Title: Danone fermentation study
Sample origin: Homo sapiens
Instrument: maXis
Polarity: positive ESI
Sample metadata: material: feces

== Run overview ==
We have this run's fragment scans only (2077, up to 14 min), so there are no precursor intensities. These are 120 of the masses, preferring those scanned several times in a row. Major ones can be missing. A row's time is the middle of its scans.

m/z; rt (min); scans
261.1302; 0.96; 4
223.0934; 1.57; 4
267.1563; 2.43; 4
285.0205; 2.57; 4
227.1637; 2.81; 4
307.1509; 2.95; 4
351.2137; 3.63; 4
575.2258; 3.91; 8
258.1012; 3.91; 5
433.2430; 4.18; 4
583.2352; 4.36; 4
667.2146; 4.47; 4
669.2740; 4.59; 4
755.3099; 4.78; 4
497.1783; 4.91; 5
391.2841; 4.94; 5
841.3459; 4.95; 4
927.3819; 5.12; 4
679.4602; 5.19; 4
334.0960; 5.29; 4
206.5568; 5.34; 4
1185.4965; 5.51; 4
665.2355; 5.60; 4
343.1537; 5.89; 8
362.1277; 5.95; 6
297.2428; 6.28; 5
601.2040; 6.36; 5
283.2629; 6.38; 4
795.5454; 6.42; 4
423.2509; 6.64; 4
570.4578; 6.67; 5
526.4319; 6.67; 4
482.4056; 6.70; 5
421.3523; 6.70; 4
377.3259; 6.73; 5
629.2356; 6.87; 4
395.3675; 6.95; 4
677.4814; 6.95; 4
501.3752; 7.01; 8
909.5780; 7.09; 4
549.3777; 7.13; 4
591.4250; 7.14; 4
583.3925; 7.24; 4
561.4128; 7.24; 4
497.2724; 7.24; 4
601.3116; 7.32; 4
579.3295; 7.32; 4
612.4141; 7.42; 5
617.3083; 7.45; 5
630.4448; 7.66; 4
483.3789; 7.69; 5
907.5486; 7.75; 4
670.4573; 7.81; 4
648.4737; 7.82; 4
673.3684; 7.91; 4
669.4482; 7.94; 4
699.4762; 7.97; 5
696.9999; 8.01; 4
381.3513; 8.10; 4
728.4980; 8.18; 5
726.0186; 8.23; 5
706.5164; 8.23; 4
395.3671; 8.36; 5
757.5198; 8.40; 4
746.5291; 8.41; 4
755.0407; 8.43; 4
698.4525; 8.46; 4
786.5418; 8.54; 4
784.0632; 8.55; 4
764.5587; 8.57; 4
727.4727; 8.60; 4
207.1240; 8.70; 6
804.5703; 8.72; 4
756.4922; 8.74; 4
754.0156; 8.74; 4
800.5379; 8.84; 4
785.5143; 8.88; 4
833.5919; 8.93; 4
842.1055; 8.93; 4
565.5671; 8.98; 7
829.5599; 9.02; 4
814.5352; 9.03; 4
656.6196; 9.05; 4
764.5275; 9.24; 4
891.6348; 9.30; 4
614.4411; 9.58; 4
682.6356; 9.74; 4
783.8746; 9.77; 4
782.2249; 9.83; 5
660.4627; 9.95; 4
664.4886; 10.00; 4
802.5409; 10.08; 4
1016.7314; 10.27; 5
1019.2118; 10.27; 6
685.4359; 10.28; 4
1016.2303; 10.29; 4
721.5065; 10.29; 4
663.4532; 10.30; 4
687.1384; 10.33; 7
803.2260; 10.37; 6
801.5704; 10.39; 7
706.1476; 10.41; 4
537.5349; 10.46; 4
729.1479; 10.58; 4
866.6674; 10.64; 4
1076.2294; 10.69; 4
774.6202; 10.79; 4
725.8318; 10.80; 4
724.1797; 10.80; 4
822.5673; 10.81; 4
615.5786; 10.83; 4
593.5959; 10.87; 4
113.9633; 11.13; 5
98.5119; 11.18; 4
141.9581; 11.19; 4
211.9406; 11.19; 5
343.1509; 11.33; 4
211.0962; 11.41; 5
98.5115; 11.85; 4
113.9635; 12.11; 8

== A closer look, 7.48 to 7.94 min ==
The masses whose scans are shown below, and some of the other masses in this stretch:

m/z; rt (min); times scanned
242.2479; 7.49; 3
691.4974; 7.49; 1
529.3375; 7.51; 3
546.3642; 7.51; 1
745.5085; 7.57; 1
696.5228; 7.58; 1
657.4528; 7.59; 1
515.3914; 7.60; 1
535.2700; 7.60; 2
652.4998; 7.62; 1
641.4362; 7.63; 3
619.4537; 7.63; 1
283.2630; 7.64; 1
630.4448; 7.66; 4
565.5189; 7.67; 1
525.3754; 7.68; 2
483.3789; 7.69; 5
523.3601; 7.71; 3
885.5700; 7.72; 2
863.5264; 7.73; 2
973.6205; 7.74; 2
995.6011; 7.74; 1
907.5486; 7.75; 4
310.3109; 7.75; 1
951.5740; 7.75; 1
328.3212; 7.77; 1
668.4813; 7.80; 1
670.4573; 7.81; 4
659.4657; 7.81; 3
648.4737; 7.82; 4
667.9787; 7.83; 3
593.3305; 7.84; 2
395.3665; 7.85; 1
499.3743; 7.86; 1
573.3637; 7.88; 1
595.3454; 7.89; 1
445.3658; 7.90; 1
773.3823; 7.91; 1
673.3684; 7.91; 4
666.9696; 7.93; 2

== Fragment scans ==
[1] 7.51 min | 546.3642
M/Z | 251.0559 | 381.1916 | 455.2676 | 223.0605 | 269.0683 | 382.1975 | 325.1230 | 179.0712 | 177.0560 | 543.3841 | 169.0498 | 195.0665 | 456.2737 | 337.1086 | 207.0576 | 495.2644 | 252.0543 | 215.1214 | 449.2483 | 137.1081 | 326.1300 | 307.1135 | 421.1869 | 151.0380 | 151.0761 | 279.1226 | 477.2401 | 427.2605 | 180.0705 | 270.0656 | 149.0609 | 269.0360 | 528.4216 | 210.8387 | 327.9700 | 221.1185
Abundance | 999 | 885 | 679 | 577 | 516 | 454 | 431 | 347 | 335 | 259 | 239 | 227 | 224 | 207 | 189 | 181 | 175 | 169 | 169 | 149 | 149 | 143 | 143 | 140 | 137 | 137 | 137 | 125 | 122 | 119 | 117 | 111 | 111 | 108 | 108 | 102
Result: Ion formula probably C28H52NO9+. Another ion of the same compound would help confirm this.

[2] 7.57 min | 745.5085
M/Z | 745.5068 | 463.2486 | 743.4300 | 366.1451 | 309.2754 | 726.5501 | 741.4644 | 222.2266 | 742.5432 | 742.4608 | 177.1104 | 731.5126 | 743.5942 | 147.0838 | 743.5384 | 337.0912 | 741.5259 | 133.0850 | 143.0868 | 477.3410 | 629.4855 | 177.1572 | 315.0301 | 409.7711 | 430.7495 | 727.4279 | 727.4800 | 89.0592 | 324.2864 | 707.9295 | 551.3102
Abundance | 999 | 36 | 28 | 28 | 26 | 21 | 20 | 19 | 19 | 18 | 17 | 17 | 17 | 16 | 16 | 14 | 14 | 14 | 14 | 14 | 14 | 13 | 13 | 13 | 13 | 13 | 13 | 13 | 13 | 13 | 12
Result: Ion formula probably C38H74NaO12+. A better scan would help confirm this.

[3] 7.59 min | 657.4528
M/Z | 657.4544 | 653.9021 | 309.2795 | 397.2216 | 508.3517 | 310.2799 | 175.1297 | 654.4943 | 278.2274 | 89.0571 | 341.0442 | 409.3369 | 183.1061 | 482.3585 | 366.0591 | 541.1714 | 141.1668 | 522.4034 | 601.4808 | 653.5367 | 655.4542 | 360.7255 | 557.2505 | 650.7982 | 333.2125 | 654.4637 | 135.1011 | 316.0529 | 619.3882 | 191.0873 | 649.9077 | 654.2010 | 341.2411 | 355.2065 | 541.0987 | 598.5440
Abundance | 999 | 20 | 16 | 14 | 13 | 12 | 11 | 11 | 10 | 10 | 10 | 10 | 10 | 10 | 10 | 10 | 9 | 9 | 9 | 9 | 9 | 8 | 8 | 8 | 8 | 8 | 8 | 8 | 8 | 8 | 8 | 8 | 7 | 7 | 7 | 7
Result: Ion formula probably C34H66NaO10+. Another ion of the same compound would help confirm this.

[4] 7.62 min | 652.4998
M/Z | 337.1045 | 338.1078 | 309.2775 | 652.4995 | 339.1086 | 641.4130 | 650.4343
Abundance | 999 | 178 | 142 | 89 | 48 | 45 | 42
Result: Ion formula probably C34H70NO10+.

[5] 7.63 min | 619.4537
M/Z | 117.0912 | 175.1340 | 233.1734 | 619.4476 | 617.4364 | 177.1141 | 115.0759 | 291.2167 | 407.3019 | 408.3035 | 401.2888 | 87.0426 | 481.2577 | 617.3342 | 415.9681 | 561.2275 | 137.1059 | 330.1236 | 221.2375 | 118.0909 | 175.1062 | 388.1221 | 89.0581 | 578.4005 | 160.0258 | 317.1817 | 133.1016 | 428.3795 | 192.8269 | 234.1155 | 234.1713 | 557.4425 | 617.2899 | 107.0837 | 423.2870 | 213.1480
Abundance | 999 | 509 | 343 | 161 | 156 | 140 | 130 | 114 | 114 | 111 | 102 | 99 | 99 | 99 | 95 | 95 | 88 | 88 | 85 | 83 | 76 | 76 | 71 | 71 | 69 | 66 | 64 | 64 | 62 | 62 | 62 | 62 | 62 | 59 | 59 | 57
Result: Ion formula probably C35H64NaO7+.
Chance of each structure for C35H64O7 [M+Na]+:
- Annonacin, CCCCCCCCCCCCC(O)C1CCC(C(O)CCCCC(O)CCCCCC(O)CC2=CC(C)OC2=O)O1 0.10
- other 0.90

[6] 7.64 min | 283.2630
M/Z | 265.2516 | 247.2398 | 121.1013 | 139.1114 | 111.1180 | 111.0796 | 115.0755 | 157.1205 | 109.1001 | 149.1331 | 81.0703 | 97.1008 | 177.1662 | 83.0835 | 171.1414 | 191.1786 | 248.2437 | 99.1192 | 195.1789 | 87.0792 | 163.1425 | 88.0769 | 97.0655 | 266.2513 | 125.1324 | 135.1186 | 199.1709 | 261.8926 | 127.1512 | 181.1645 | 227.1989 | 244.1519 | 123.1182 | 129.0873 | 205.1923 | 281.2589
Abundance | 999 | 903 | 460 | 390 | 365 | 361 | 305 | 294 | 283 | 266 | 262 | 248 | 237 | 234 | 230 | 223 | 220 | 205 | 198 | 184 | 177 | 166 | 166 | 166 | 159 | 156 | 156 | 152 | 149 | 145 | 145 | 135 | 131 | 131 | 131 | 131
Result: Mass differences fit H2O to 265.2516. Ion formula C18H35O2+; adduct and structure open.

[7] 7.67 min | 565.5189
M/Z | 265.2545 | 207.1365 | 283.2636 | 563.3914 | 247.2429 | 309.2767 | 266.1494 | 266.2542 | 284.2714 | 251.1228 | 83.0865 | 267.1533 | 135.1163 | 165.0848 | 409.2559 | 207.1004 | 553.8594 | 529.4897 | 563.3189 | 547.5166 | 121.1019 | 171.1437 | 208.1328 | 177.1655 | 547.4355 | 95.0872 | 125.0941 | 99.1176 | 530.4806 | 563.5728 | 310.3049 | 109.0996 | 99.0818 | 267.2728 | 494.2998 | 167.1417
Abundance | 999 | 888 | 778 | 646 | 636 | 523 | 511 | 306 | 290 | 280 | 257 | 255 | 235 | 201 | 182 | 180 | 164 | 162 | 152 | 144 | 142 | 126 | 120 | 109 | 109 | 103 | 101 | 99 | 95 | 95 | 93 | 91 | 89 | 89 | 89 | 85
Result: Ion formula C36H69O4+; adduct and structure open.

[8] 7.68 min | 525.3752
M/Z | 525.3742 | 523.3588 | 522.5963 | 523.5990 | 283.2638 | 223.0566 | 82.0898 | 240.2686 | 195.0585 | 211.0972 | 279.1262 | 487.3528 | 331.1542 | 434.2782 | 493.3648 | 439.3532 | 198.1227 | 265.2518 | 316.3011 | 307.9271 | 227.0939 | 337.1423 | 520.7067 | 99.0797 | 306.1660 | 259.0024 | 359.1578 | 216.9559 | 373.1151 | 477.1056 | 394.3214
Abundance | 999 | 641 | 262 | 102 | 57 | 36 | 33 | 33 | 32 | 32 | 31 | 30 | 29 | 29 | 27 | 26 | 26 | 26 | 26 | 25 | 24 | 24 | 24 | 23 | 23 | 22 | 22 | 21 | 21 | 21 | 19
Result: Ion formula probably C28H54NaO7+. A better scan would help confirm this.

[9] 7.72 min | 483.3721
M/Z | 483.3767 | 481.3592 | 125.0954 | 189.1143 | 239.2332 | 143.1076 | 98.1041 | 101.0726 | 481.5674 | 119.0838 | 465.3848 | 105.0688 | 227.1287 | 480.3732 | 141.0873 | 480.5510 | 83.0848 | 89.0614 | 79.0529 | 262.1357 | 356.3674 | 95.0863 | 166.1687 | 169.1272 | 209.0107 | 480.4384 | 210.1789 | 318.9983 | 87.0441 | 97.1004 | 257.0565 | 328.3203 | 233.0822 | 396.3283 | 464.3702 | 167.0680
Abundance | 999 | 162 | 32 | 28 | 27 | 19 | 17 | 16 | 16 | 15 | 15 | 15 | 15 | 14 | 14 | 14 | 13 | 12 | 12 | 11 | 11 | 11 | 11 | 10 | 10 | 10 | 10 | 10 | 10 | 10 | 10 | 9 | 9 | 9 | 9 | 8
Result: Small ions: 97.1004 C7H13+, 95.0863 C7H11+, 87.0441 C4H7O2+, 83.0848 C6H11+.

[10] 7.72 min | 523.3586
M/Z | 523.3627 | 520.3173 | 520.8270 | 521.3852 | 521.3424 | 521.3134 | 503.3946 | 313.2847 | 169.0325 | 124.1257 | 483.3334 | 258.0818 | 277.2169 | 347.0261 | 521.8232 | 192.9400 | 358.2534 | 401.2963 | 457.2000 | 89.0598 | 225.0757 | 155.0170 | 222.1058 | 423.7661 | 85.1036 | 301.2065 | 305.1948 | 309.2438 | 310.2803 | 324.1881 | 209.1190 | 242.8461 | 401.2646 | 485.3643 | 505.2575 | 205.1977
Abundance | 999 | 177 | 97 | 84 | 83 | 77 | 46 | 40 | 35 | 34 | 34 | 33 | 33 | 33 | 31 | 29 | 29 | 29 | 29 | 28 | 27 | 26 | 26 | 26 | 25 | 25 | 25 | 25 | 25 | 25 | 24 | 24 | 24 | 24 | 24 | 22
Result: Ion formula probably C28H52NaO7+. A better scan would help confirm this.

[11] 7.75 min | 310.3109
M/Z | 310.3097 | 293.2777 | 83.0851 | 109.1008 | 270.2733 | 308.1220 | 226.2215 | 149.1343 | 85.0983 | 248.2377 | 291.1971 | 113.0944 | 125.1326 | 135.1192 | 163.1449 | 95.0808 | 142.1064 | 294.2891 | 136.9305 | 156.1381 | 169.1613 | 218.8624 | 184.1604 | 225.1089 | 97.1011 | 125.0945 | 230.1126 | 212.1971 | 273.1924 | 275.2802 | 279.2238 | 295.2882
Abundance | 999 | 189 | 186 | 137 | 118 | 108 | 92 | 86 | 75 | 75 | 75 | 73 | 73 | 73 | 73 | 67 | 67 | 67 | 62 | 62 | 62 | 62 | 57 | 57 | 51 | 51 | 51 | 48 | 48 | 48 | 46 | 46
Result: Ion formula probably C20H40NO+.

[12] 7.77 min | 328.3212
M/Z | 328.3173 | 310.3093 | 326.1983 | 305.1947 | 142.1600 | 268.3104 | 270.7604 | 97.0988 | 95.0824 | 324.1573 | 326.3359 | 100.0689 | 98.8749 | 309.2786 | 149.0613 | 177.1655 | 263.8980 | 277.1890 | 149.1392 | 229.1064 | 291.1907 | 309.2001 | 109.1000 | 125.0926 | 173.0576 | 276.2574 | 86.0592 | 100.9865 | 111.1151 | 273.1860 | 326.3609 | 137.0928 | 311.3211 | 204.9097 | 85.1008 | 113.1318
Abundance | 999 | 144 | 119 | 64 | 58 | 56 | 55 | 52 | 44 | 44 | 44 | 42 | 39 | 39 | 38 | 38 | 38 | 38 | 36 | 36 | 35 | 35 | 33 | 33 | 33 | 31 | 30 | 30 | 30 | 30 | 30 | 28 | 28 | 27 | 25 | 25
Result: Mass differences fit H2O to 310.3093. Small ions: 113.1318 C8H17+, 86.0592 C4H8NO+, 85.1008 C6H13+.

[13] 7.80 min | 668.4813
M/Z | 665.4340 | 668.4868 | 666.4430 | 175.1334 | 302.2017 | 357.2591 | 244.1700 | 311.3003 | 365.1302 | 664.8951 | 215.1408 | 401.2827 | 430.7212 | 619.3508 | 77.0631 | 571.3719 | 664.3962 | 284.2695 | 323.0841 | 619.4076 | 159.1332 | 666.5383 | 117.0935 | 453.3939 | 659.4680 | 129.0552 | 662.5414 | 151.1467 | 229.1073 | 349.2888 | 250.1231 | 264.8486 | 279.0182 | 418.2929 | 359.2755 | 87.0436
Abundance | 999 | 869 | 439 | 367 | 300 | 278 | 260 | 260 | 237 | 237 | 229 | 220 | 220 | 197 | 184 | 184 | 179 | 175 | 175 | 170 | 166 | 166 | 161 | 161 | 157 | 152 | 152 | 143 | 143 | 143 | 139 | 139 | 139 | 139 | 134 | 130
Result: Small ions: 129.0552 C6H9O3+, 87.0436 C4H7O2+.

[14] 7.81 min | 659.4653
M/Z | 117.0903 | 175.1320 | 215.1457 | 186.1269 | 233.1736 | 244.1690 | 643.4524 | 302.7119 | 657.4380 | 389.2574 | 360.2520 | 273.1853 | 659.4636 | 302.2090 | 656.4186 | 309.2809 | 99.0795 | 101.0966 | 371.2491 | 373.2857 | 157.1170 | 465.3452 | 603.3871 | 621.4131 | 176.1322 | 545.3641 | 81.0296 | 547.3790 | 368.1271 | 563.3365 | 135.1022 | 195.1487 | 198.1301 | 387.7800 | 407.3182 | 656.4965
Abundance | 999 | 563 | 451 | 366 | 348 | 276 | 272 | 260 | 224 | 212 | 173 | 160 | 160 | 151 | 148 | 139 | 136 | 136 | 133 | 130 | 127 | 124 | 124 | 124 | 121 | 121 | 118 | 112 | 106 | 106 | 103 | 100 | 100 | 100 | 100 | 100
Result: Small ions: 135.1022 C6H15O3+, 101.0966 C6H13O+.

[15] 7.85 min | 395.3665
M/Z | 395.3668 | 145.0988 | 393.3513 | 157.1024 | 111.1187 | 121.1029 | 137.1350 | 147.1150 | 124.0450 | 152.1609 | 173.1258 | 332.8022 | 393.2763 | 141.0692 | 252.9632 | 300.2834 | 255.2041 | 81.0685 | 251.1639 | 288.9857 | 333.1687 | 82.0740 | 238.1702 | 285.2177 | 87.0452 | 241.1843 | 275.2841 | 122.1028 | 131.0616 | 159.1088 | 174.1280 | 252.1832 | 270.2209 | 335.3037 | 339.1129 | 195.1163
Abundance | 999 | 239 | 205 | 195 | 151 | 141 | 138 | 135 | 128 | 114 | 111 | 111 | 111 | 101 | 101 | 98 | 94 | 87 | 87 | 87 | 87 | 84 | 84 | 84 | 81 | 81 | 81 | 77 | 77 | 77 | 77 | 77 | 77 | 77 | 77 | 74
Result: Ion formula probably C29H47+. A better scan would help confirm this.

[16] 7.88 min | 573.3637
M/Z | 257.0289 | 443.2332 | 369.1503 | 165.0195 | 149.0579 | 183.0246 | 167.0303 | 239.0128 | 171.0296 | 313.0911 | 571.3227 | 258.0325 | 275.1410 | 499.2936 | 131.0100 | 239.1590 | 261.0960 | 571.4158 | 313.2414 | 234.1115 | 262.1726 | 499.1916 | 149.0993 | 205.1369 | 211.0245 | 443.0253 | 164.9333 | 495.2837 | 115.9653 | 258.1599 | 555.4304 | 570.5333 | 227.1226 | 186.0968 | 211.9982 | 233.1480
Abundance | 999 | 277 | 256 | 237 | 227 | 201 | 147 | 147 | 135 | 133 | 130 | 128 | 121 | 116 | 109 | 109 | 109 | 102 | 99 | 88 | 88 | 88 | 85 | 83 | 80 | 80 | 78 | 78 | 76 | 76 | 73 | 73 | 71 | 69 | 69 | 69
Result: Ion formula probably C30H53O10+. A better scan would help confirm this.

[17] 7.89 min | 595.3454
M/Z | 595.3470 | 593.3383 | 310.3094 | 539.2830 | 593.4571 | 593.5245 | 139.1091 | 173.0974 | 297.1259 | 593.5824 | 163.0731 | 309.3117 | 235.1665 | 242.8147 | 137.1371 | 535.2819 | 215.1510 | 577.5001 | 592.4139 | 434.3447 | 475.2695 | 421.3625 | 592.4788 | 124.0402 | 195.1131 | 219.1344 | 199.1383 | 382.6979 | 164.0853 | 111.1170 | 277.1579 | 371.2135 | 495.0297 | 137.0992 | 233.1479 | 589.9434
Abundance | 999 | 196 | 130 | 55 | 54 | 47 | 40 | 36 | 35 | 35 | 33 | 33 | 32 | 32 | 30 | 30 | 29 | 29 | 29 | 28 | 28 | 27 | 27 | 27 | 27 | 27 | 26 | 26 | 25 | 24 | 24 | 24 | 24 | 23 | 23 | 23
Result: Mass differences fit C4H8 to 539.2830. Ion formula probably C30H52NaO10+. Another ion of the same compound would help confirm this.

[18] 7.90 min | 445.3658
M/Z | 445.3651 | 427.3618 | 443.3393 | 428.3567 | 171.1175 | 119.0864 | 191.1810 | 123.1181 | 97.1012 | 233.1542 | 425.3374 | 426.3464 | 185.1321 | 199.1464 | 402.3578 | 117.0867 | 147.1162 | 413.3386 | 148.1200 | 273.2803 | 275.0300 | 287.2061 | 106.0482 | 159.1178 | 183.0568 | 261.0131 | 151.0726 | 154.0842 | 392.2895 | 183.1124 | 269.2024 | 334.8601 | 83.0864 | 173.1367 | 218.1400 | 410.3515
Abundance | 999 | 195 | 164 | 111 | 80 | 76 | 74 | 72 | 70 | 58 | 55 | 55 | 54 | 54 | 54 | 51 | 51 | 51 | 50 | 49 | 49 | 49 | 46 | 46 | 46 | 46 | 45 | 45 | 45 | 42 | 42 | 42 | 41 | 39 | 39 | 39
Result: Mass differences fit CH4O to 413.3386. Ion formula C29H49O3+; adduct and structure open. A better scan would help confirm this.

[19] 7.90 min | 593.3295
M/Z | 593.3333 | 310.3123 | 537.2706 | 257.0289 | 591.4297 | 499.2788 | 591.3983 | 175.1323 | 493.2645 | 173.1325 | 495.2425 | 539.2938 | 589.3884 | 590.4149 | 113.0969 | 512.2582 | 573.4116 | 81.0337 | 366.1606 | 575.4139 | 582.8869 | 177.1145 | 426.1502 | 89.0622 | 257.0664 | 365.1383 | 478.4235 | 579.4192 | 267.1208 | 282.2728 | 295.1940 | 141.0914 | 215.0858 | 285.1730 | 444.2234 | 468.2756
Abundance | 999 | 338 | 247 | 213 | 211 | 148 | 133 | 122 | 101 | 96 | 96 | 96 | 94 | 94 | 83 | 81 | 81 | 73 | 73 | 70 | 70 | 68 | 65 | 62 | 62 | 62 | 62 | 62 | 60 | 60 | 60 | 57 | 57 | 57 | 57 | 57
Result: Small ions: 173.1325 C13H17+, 141.0914 C8H13O2+, 81.0337 C5H5O+.

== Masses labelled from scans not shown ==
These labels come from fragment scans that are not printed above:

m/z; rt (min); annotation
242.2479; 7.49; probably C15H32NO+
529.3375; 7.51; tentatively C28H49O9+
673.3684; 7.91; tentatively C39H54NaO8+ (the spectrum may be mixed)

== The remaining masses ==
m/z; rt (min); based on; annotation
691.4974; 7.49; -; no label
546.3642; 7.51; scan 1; tentatively C28H52NO9+
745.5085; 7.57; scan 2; tentatively C38H74NaO12+
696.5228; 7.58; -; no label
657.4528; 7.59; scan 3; tentatively C34H66NaO10+
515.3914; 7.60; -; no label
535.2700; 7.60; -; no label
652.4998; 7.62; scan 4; tentatively C34H70NO10+
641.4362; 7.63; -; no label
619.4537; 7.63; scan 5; tentatively C35H64NaO7+
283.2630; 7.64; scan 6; probably C18H35O2+
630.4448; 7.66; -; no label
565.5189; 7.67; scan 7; probably C36H69O4+
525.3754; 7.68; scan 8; tentatively C28H54NaO7+
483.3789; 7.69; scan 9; no label
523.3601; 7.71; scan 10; tentatively C28H52NaO7+
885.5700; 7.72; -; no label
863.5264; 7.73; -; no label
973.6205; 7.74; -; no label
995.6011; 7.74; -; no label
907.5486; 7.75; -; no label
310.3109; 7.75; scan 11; tentatively C20H40NO+
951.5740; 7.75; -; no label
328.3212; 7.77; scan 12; no label
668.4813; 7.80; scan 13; no label
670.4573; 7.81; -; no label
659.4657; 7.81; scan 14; no label
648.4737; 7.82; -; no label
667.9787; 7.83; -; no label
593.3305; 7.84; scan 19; no label
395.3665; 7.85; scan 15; tentatively C29H47+
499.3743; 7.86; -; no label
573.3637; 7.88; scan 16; tentatively C30H53O10+
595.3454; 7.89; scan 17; tentatively C30H52NaO10+
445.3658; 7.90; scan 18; probably C29H49O3+
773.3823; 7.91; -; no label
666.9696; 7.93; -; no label